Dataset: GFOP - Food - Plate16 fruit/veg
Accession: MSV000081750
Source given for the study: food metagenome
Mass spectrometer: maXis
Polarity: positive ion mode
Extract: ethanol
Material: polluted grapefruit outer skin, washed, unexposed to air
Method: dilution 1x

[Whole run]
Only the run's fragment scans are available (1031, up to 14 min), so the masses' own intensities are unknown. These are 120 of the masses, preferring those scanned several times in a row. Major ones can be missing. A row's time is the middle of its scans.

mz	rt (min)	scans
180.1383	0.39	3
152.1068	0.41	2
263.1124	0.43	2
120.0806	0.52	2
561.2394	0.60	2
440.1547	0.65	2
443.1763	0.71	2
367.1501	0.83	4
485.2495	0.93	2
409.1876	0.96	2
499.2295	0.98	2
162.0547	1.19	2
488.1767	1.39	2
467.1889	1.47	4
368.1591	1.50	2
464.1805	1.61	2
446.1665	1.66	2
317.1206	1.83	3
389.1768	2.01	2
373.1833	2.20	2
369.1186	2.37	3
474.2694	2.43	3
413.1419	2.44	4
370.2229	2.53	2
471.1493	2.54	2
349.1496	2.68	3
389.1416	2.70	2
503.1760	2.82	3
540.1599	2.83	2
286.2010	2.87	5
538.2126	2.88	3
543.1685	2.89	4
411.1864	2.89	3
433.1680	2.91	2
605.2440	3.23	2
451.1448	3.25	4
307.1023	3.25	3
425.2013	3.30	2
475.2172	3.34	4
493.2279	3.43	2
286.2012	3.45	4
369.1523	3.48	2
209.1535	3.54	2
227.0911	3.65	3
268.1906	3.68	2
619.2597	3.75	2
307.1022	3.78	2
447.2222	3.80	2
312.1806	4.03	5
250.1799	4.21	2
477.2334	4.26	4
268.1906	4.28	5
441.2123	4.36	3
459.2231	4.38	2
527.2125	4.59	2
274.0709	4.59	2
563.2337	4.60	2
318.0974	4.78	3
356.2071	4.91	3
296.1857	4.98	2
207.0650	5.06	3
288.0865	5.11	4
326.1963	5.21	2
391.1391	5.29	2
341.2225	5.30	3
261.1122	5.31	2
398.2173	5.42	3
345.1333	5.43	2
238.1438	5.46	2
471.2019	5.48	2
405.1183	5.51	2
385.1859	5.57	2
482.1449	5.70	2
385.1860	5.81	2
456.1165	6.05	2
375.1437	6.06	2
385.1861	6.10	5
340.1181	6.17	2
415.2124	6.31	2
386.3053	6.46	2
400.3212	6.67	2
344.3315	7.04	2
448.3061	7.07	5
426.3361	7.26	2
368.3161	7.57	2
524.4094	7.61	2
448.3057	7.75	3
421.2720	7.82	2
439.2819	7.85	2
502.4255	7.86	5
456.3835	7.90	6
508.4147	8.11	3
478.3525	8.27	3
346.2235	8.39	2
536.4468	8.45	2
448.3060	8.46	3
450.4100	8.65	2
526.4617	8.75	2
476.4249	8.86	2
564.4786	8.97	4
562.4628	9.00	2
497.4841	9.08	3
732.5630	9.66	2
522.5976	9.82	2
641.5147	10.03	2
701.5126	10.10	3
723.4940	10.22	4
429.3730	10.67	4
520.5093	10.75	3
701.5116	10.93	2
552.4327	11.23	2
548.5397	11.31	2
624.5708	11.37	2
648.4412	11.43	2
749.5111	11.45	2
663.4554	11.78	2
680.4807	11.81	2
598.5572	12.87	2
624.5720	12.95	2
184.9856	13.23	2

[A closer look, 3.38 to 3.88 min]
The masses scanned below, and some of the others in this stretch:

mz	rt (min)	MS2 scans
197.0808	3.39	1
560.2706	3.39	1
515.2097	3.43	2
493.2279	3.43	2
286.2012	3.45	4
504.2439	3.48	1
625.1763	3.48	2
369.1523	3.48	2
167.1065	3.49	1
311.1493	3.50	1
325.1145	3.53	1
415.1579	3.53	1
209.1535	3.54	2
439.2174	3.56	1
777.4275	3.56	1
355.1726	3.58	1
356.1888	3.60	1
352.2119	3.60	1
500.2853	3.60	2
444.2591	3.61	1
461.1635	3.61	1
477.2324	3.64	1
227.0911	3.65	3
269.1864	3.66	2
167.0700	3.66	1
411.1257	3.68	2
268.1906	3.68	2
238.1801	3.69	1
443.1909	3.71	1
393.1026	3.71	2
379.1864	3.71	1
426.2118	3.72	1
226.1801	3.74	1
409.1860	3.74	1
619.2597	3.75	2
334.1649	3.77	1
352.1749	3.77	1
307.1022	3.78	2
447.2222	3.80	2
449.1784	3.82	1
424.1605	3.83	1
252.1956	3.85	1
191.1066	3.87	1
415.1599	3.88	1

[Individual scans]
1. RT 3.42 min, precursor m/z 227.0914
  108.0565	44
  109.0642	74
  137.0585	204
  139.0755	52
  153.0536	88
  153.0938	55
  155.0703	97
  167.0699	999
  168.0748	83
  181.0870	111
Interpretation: Ion C11H15O5+, likely [M+H]+ of C11H14O5; structure open.
Chance of each structure for C11H14O5 [M+H]+:
  1-(2-hydroxy-4,6-dimethoxyphenyl)-2-methoxyethan-1-one, COCC(=O)c1c(O)cc(OC)cc1OC 13%
  not listed 87%
Peaks:
  109.0642 C7H9O+ (loss of C4H6O4)
  139.0755 C8H11O2+ (loss of C3H4O3)
  153.0536 C8H9O3+ (loss of C3H6O2)
  155.0703 C8H11O3+ (loss of C3H4O2)
  167.0699 C9H11O3+ (loss of C2H4O2)

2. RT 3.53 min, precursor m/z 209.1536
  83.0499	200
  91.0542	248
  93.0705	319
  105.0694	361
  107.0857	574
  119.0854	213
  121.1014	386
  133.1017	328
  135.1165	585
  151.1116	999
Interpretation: Ion C13H21O2+, likely [M+H]+ of C13H20O2; structure open.
Peaks:
  83.0499 C5H7O+ (loss of C8H14O)
  91.0542 C7H7+ (loss of C6H14O2)
  93.0705 C7H9+ (loss of C6H12O2)
  105.0694 C8H9+ (loss of C5H12O2)
  107.0857 C8H11+ (loss of C5H10O2)
  119.0854 C9H11+ (loss of C4H10O2)
  121.1014 C9H13+ (loss of C4H8O2)
  133.1017 C10H13+ (loss of C3H8O2)
  135.1165 C10H15+ (loss of C3H6O2)
  151.1116 C10H15O+ (loss of C3H6O)

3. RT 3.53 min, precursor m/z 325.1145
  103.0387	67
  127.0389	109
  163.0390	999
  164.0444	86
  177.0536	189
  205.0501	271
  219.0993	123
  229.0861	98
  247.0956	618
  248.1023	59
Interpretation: Formula candidates: C13H17N4O6+, score 0.48. By mass alone: 127.0389 C6H7O3+, 103.0387 C4H7O3+.

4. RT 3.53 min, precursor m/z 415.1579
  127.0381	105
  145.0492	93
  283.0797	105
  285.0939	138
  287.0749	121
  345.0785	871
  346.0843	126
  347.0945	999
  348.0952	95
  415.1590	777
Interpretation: Ion C17H28NaO10+, likely [M+Na]+ of C17H28O10; structure open.
Chance of each structure for C17H28O10 [M+Na]+:
  C=CC(C)(C)OC1OC(COC(=O)CC(C)(O)CC(=O)O)C(O)C(O)C1O (in silico) 14%
  CC(C)=CCOC1OC(COC(=O)CC(C)(O)CC(=O)O)C(O)C(O)C1O (in silico) 4%
  not listed 82%
Peaks:
  127.0381 C6H7O3+
  145.0492 C6H9O4+
  285.0939 C11H18NaO7+ (loss of C6H10O3)
  287.0749 C12H15O8+
  345.0785 C12H18NaO10+ (loss of C5H10)
  347.0945 C12H20NaO10+ (loss of C5H8)
  415.1590 C17H28NaO10+ (precursor)

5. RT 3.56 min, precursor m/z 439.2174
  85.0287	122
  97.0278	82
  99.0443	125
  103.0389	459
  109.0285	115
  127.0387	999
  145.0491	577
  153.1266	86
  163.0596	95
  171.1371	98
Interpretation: Ion C19H35O11+, likely [M+H]+ of C19H34O11; structure open.
Peaks:
  85.0287 C4H5O2+
  97.0278 C5H5O2+
  99.0443 C5H7O2+
  103.0389 C4H7O3+
  109.0285 C6H5O2+
  127.0387 C6H7O3+
  145.0491 C6H9O4+
  153.1266 C10H17O+
  163.0596 C6H11O5+
  171.1371 C10H19O2+

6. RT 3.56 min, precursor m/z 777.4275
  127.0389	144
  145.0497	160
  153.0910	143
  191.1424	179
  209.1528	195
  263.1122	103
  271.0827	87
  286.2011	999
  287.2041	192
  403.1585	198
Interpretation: By mass alone: 153.0910 C9H13O2+, 145.0497 C6H9O4+, 127.0389 C6H7O3+.

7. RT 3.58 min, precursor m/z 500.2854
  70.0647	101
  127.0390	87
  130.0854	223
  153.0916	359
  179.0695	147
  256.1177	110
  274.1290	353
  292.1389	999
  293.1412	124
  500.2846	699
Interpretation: By mass alone: 127.0390 C6H7O3+, 70.0647 C4H8N+.

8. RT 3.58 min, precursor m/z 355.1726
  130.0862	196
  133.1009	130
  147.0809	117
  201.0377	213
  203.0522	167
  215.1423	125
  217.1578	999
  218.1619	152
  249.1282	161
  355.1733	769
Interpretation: Ion C16H28NaO7+, likely [M+Na]+ of C16H28O7; structure open. A better scan would help confirm this.
Peaks:
  133.1009 C10H13+
  147.0809 C10H11O+
  201.0377 C6H10NaO6+ (loss of C10H18O)
  203.0522 C6H12NaO6+ (loss of C10H16O)
  215.1423 C15H19O+
  217.1578 C15H21O+
  355.1733 C16H28NaO7+ (precursor)

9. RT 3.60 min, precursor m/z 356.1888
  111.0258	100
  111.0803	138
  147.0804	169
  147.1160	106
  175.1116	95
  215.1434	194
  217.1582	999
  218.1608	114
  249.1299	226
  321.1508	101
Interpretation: The ion is C18H30NO4S+.
Peaks:
  111.0258 C6H7S+
  111.0803 C7H11O+
  147.0804 C10H11O+
  147.1160 C11H15+
  175.1116 C12H15O+ (loss of C6H15NO3S)
  215.1434 C15H19O+
  217.1582 C15H21O+ (loss of C3H9NO3S)
  249.1299 C15H21OS+ (loss of C3H9NO3)
  321.1508 C18H25O3S+ (loss of H2O + NH3)

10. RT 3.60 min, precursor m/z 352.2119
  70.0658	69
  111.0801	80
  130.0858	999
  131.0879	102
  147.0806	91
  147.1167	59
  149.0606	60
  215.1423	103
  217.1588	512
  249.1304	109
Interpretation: Ion C19H30NO5+, likely [M+H]+ of C19H29NO5; structure open.
Peaks:
  70.0658 C4H8N+
  111.0801 C7H11O+
  130.0858 C6H12NO2+
  147.0806 C10H11O+
  147.1167 C11H15+
  215.1423 C15H19O+ (loss of C4H11NO4)
  217.1588 C15H21O+ (loss of C4H9NO4)

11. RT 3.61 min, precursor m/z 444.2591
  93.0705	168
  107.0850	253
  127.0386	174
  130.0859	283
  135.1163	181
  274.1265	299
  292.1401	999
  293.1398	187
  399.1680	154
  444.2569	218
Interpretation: The ion is C22H38NO8+.

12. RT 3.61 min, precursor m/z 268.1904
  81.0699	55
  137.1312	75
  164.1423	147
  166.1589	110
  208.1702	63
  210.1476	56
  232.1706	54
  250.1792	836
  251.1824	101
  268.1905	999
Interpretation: Formula candidates: C15H26NO3+, score 0.90. The first would be C15H25NO3 as [M+H]+. Assuming C15H26NO3+: assigned ions: 250.1792 C15H24NO2+, 210.1476 C12H20NO2+, 208.1702 C13H22NO+, 166.1589 C11H20N+, 164.1423 C11H18N+, 81.0699 C6H9+. Losses from the precursor: H2O to 250.1792.

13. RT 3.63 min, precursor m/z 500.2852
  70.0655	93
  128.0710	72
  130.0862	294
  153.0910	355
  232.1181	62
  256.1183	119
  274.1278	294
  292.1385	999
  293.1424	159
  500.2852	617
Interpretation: Ion C24H37F3N5O3+; neutral C24H36F3N5O3, RDBE 8; structure open.
Peaks:
  70.0655 C4H8N+
  128.0710 C6H10NO2+
  130.0862 C6H12NO2+
  153.0910 C9H13O2+
  256.1183 C13H14N5O+
  274.1278 C11H15F3N5+
  292.1385 C11H17F3N5O+
  500.2852 C24H37F3N5O3+ (precursor)

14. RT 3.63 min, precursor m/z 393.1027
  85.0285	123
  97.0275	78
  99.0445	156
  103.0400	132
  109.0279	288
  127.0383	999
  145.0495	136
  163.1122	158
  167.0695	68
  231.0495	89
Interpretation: The ion is C15H21O12+.
Peaks:
  85.0285 C4H5O2+
  97.0275 C5H5O2+
  99.0445 C5H7O2+
  109.0279 C6H5O2+
  127.0383 C6H7O3+
  145.0495 C6H9O4+
  163.1122 C11H15O+
  167.0695 C9H11O3+
  231.0495 C9H11O7+ (loss of C6H10O5)

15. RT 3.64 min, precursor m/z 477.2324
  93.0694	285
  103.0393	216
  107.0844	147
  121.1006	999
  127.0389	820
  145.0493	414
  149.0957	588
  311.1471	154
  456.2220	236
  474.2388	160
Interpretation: Ion C22H37O11+, likely [M+H]+ of C22H36O11; structure open.
Peaks:
  93.0694 C7H9+
  103.0393 C4H7O3+
  107.0844 C8H11+
  121.1006 C9H13+
  127.0389 C6H7O3+
  145.0493 C6H9O4+
  149.0957 C10H13O+

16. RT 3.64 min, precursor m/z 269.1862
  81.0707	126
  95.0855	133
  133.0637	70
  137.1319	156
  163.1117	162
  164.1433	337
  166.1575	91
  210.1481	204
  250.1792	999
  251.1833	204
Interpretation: By mass alone: 164.1433 C11H18N+, 163.1117 C11H15O+, 137.1319 C10H17+, 95.0855 C7H11+.

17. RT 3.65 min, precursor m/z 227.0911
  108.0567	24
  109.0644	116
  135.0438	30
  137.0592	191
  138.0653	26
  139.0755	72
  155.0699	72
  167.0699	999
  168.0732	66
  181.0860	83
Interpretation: Ion C11H15O5+, likely [M+H]+ of C11H14O5; structure open.
Peaks:
  109.0644 C7H9O+ (loss of C4H6O4)
  137.0592 C8H9O2+ (loss of C3H6O3)
  139.0755 C8H11O2+ (loss of C3H4O3)
  155.0699 C8H11O3+ (loss of C3H4O2)
  167.0699 C9H11O3+ (loss of C2H4O2)
  181.0860 C10H13O3+ (loss of CH2O2)

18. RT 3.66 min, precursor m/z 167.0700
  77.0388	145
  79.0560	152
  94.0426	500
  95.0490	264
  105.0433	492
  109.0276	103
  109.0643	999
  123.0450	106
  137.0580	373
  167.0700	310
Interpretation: The ion is C9H11O3+. May be an in-source fragment.

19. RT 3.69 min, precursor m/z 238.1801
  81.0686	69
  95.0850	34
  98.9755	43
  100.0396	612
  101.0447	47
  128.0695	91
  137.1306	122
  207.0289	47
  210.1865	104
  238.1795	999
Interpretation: Ion formula probably C14H24NO2+.
Peaks:
  95.0850 C7H11+ (loss of C7H13NO2)
  100.0396 C4H6NO2+ (loss of C10H18)
  238.1795 C14H24NO2+ (precursor)

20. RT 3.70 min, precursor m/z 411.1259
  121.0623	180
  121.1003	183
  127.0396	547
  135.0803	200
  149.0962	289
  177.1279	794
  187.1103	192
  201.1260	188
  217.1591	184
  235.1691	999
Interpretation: Ion formula probably C17H24NaO10+.
Peaks:
  121.0623 C6H10NaO+
  121.1003 C9H13+
  127.0396 C6H7O3+
  135.0803 C9H11O+
  149.0962 C10H13O+
  177.1279 C12H17O+

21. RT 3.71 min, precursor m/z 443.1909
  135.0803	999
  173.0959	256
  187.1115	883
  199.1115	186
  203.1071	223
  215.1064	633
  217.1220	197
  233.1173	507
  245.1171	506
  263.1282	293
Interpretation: Ion C21H31O10+, likely [M+H]+ of C21H30O10; structure open. Likely class: Prenol lipids.
Chance of each structure for C21H30O10 [M+H]+:
  CC(C=CC1(O)C(C)=CC(=O)CC1(C)COC1OC(CO)C(O)C(O)C1O)=CC(=O)O 8%
  CC(C=CC1(O)C(COC2OC(CO)C(O)C(O)C2O)=CC(=O)CC1(C)C)=CC(=O)O 5%
  not listed 87%
Peaks:
  135.0803 C9H11O+
  173.0959 C12H13O+
  187.1115 C13H15O+
  199.1115 C14H15O+
  203.1071 C13H15O2+
  215.1064 C14H15O2+
  217.1220 C14H17O2+
  233.1173 C14H17O3+
  245.1171 C15H17O3+ (loss of C6H14O7)
  263.1282 C15H19O4+ (loss of C6H12O6)

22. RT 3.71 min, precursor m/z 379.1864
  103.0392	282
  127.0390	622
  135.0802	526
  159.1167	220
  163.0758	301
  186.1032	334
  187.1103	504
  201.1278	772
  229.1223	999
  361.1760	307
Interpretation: Ion C19H27N2O6+, likely [M+H]+ of C19H26N2O6; structure open.
Chance of each structure for C19H26N2O6 [M+H]+:
  CC(C=CC1(O)C(C)=CC(=O)CC1(C)C)=CC(=O)NC(CC(N)=O)C(=O)O 41%
  not listed 59%
Peaks:
  103.0392 C4H7O3+
  127.0390 C6H7O3+
  135.0802 C9H11O+
  159.1167 C12H15+
  163.0758 C10H11O2+
  186.1032 C13H14O+•
  201.1278 C14H17O+ (loss of C5H10N2O5)
  229.1223 C15H17O2+ (loss of C4H10N2O4)
  361.1760 C19H25N2O5+ (loss of H2O)

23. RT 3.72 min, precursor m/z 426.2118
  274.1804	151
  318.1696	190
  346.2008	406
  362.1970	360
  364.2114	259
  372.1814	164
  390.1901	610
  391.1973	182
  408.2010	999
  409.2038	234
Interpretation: Ion C21H32NO8+, likely [M+H]+ of C21H31NO8; structure open.
Peaks:
  274.1804 C17H24NO2+ (loss of C4H8O6)
  318.1696 C18H24NO4+ (loss of C3H8O4)
  346.2008 C20H28NO4+ (loss of CH4O4)
  362.1970 C20H28NO5+ (loss of CH2O2 + H2O)
  364.2114 C20H30NO5+ (loss of CH2O3)
  372.1814 C21H26NO5+ (loss of 3 H2O)
  390.1901 C21H28NO6+ (loss of 2 H2O)
  391.1973 C21H29NO6+•
  408.2010 C21H30NO7+ (loss of H2O)

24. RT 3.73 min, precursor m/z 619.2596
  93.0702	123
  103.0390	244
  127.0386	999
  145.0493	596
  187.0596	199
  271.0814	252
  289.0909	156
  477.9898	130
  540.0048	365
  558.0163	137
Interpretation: Ion C28H43O15+, likely [M+H]+ of C28H42O15; structure open.
Peaks:
  93.0702 C7H9+
  103.0390 C4H7O3+
  127.0386 C6H7O3+
  145.0493 C6H9O4+
  187.0596 C8H11O5+
  271.0814 C12H15O7+
  289.0909 C12H17O8+

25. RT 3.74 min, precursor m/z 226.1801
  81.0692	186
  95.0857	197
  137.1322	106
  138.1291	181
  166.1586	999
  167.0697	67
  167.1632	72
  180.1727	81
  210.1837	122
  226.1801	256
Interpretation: Ion C13H24NO2+, likely [M+H]+ of C13H23NO2; structure open.
Peaks:
  81.0692 C6H9+ (loss of C7H15NO2)
  95.0857 C7H11+ (loss of C6H13NO2)
  137.1322 C10H17+ (loss of C3H7NO2)
  166.1586 C11H20N+ (loss of C2H4O2)
  226.1801 C13H24NO2+ (precursor)

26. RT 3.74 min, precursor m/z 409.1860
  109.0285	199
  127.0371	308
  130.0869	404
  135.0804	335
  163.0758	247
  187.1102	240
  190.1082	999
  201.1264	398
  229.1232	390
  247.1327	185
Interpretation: Ion formula probably C21H29O8+.

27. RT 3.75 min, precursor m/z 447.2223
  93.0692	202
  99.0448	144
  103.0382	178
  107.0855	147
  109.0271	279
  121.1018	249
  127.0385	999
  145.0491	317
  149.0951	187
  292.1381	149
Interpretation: Ion C21H35O10+, likely [M+H]+ of C21H34O10; structure open.
Peaks:
  93.0692 C7H9+
  99.0448 C5H7O2+
  103.0382 C4H7O3+
  107.0855 C8H11+
  121.1018 C9H13+
  127.0385 C6H7O3+
  145.0491 C6H9O4+
  149.0951 C10H13O+

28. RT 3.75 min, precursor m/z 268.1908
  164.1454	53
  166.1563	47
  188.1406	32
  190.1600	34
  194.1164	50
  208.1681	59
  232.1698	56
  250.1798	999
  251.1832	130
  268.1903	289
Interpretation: Ion formula probably C15H26NO3+. The call may need more than this one scan.
Peaks:
  194.1164 C11H16NO2+ (loss of C4H10O)
  232.1698 C15H22NO+ (loss of 2 H2O)
  250.1798 C15H24NO2+ (loss of H2O)
  268.1903 C15H26NO3+ (precursor)

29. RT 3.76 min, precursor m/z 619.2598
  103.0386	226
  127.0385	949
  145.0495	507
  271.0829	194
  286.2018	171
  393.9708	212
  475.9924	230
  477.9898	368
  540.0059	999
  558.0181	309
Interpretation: Ion C28H43O15+, likely [M+H]+ of C28H42O15; structure open. Much of the strong signal is not assigned to this ion.

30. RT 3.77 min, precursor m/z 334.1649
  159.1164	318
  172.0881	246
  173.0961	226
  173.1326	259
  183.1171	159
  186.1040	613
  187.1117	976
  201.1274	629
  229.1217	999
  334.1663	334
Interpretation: The ion is C18H24NO5+.
Peaks:
  159.1164 C12H15+ (loss of C6H9NO5)
  172.0881 C12H12O+•
  173.0961 C12H13O+ (loss of C6H11NO4)
  173.1326 C13H17+ (loss of C5H7NO5)
  183.1171 C14H15+ (loss of C4H9NO5)
  186.1040 C13H14O+•
  187.1117 C13H15O+ (loss of C5H9NO4)
  201.1274 C14H17O+ (loss of C4H7NO4)
  229.1217 C15H17O2+ (loss of C3H7NO3)
  334.1663 C18H24NO5+ (precursor)

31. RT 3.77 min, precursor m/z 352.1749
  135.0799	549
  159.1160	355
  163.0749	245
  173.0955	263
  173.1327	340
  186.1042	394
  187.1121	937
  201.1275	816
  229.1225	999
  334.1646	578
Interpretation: Ion C18H26NO6+, likely [M+H]+ of C18H25NO6; structure open.
Chance of each structure for C18H25NO6 [M+H]+:
  CC(C=CC1(O)C(C)=CC(=O)CC1(C)C)=CC(=O)NC(CO)C(=O)O 40%
  not listed 60%
Peaks:
  135.0799 C9H11O+
  159.1160 C12H15+ (loss of C6H11NO6)
  163.0749 C10H11O2+ (loss of C8H15NO4)
  173.0955 C12H13O+ (loss of C6H13NO5)
  173.1327 C13H17+ (loss of C5H9NO6)
  186.1042 C13H14O+•
  187.1121 C13H15O+ (loss of C5H11NO5)
  201.1275 C14H17O+ (loss of C4H9NO5)
  229.1225 C15H17O2+ (loss of C3H9NO4)
  334.1646 C18H24NO5+ (loss of H2O)

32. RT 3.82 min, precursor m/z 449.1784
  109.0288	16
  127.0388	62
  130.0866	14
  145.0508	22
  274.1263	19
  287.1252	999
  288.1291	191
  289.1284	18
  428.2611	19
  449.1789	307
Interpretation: Ion C21H30NaO9+, likely [M+Na]+ of C21H30O9; structure open.
Peaks:
  127.0388 C6H7O3+
  287.1252 C15H20NaO4+ (loss of C6H10O5)
  449.1789 C21H30NaO9+ (precursor)

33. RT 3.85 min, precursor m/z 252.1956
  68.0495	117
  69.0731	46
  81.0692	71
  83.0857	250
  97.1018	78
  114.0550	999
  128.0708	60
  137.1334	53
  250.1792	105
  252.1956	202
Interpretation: The ion is C15H26NO2+.
Peaks:
  68.0495 C4H6N+ (loss of C11H20O2)
  81.0692 C6H9+ (loss of C9H17NO2)
  83.0857 C6H11+ (loss of C9H15NO2)
  97.1018 C7H13+ (loss of C8H13NO2)
  114.0550 C5H8NO2+ (loss of C10H18)
  128.0708 C6H10NO2+ (loss of C9H16)
  252.1956 C15H26NO2+ (precursor)

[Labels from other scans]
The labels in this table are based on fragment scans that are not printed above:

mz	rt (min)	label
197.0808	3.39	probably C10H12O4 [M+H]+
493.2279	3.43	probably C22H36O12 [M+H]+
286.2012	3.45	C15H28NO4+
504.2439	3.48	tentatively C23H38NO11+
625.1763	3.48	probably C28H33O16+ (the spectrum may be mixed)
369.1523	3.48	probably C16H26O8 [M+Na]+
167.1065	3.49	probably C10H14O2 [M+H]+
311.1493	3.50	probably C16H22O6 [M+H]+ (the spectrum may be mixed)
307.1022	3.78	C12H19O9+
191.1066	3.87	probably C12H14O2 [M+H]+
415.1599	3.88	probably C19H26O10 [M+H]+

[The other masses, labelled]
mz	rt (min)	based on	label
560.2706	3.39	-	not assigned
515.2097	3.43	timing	probably [M+Na]+ of the molecule that gives 493.2279 (C22H36O12)
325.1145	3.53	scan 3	not assigned
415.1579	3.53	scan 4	probably C17H28O10 [M+Na]+
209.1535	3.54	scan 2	probably C13H20O2 [M+H]+
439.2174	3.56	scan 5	probably C19H34O11 [M+H]+
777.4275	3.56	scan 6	not assigned
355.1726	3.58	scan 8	probably C16H28O7 [M+Na]+
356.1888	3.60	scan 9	C18H30NO4S+
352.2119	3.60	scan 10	probably C19H29NO5 [M+H]+
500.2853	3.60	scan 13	C24H37F3N5O3+
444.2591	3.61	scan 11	probably C22H38NO8+
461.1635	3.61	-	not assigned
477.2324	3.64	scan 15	probably C22H36O11 [M+H]+
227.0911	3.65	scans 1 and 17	probably C11H14O5 [M+H]+
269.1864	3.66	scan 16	not assigned
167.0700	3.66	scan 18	probably C9H11O3+
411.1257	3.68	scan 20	tentatively C17H24NaO10+
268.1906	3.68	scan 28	tentatively C15H26NO3+
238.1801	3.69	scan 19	tentatively C14H24NO2+
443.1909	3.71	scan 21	probably C21H30O10 [M+H]+
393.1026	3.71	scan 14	C15H21O12+
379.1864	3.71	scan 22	probably C19H26N2O6 [M+H]+
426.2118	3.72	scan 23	probably C21H31NO8 [M+H]+
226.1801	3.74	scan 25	probably C13H23NO2 [M+H]+
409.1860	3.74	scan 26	tentatively C21H29O8+
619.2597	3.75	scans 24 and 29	probably C28H42O15 [M+H]+
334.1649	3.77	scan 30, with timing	probably [M+H-H2O]+ of the molecule that gives 352.1749 (C18H25NO6)
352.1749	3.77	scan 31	probably C18H25NO6 [M+H]+
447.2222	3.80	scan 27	probably C21H34O10 [M+H]+
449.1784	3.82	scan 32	probably C21H30O9 [M+Na]+
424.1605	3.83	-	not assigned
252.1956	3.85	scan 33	C15H26NO2+

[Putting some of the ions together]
- At 3.43 min, 2 masses probably come from one molecule, C22H36O12: 493.2279 [M+H]+ and 515.2097 [M+Na]+.
- At 3.77 min, 2 masses probably come from one molecule, C18H25NO6: 352.1749 [M+H]+ and 334.1649 [M+H-H2O]+.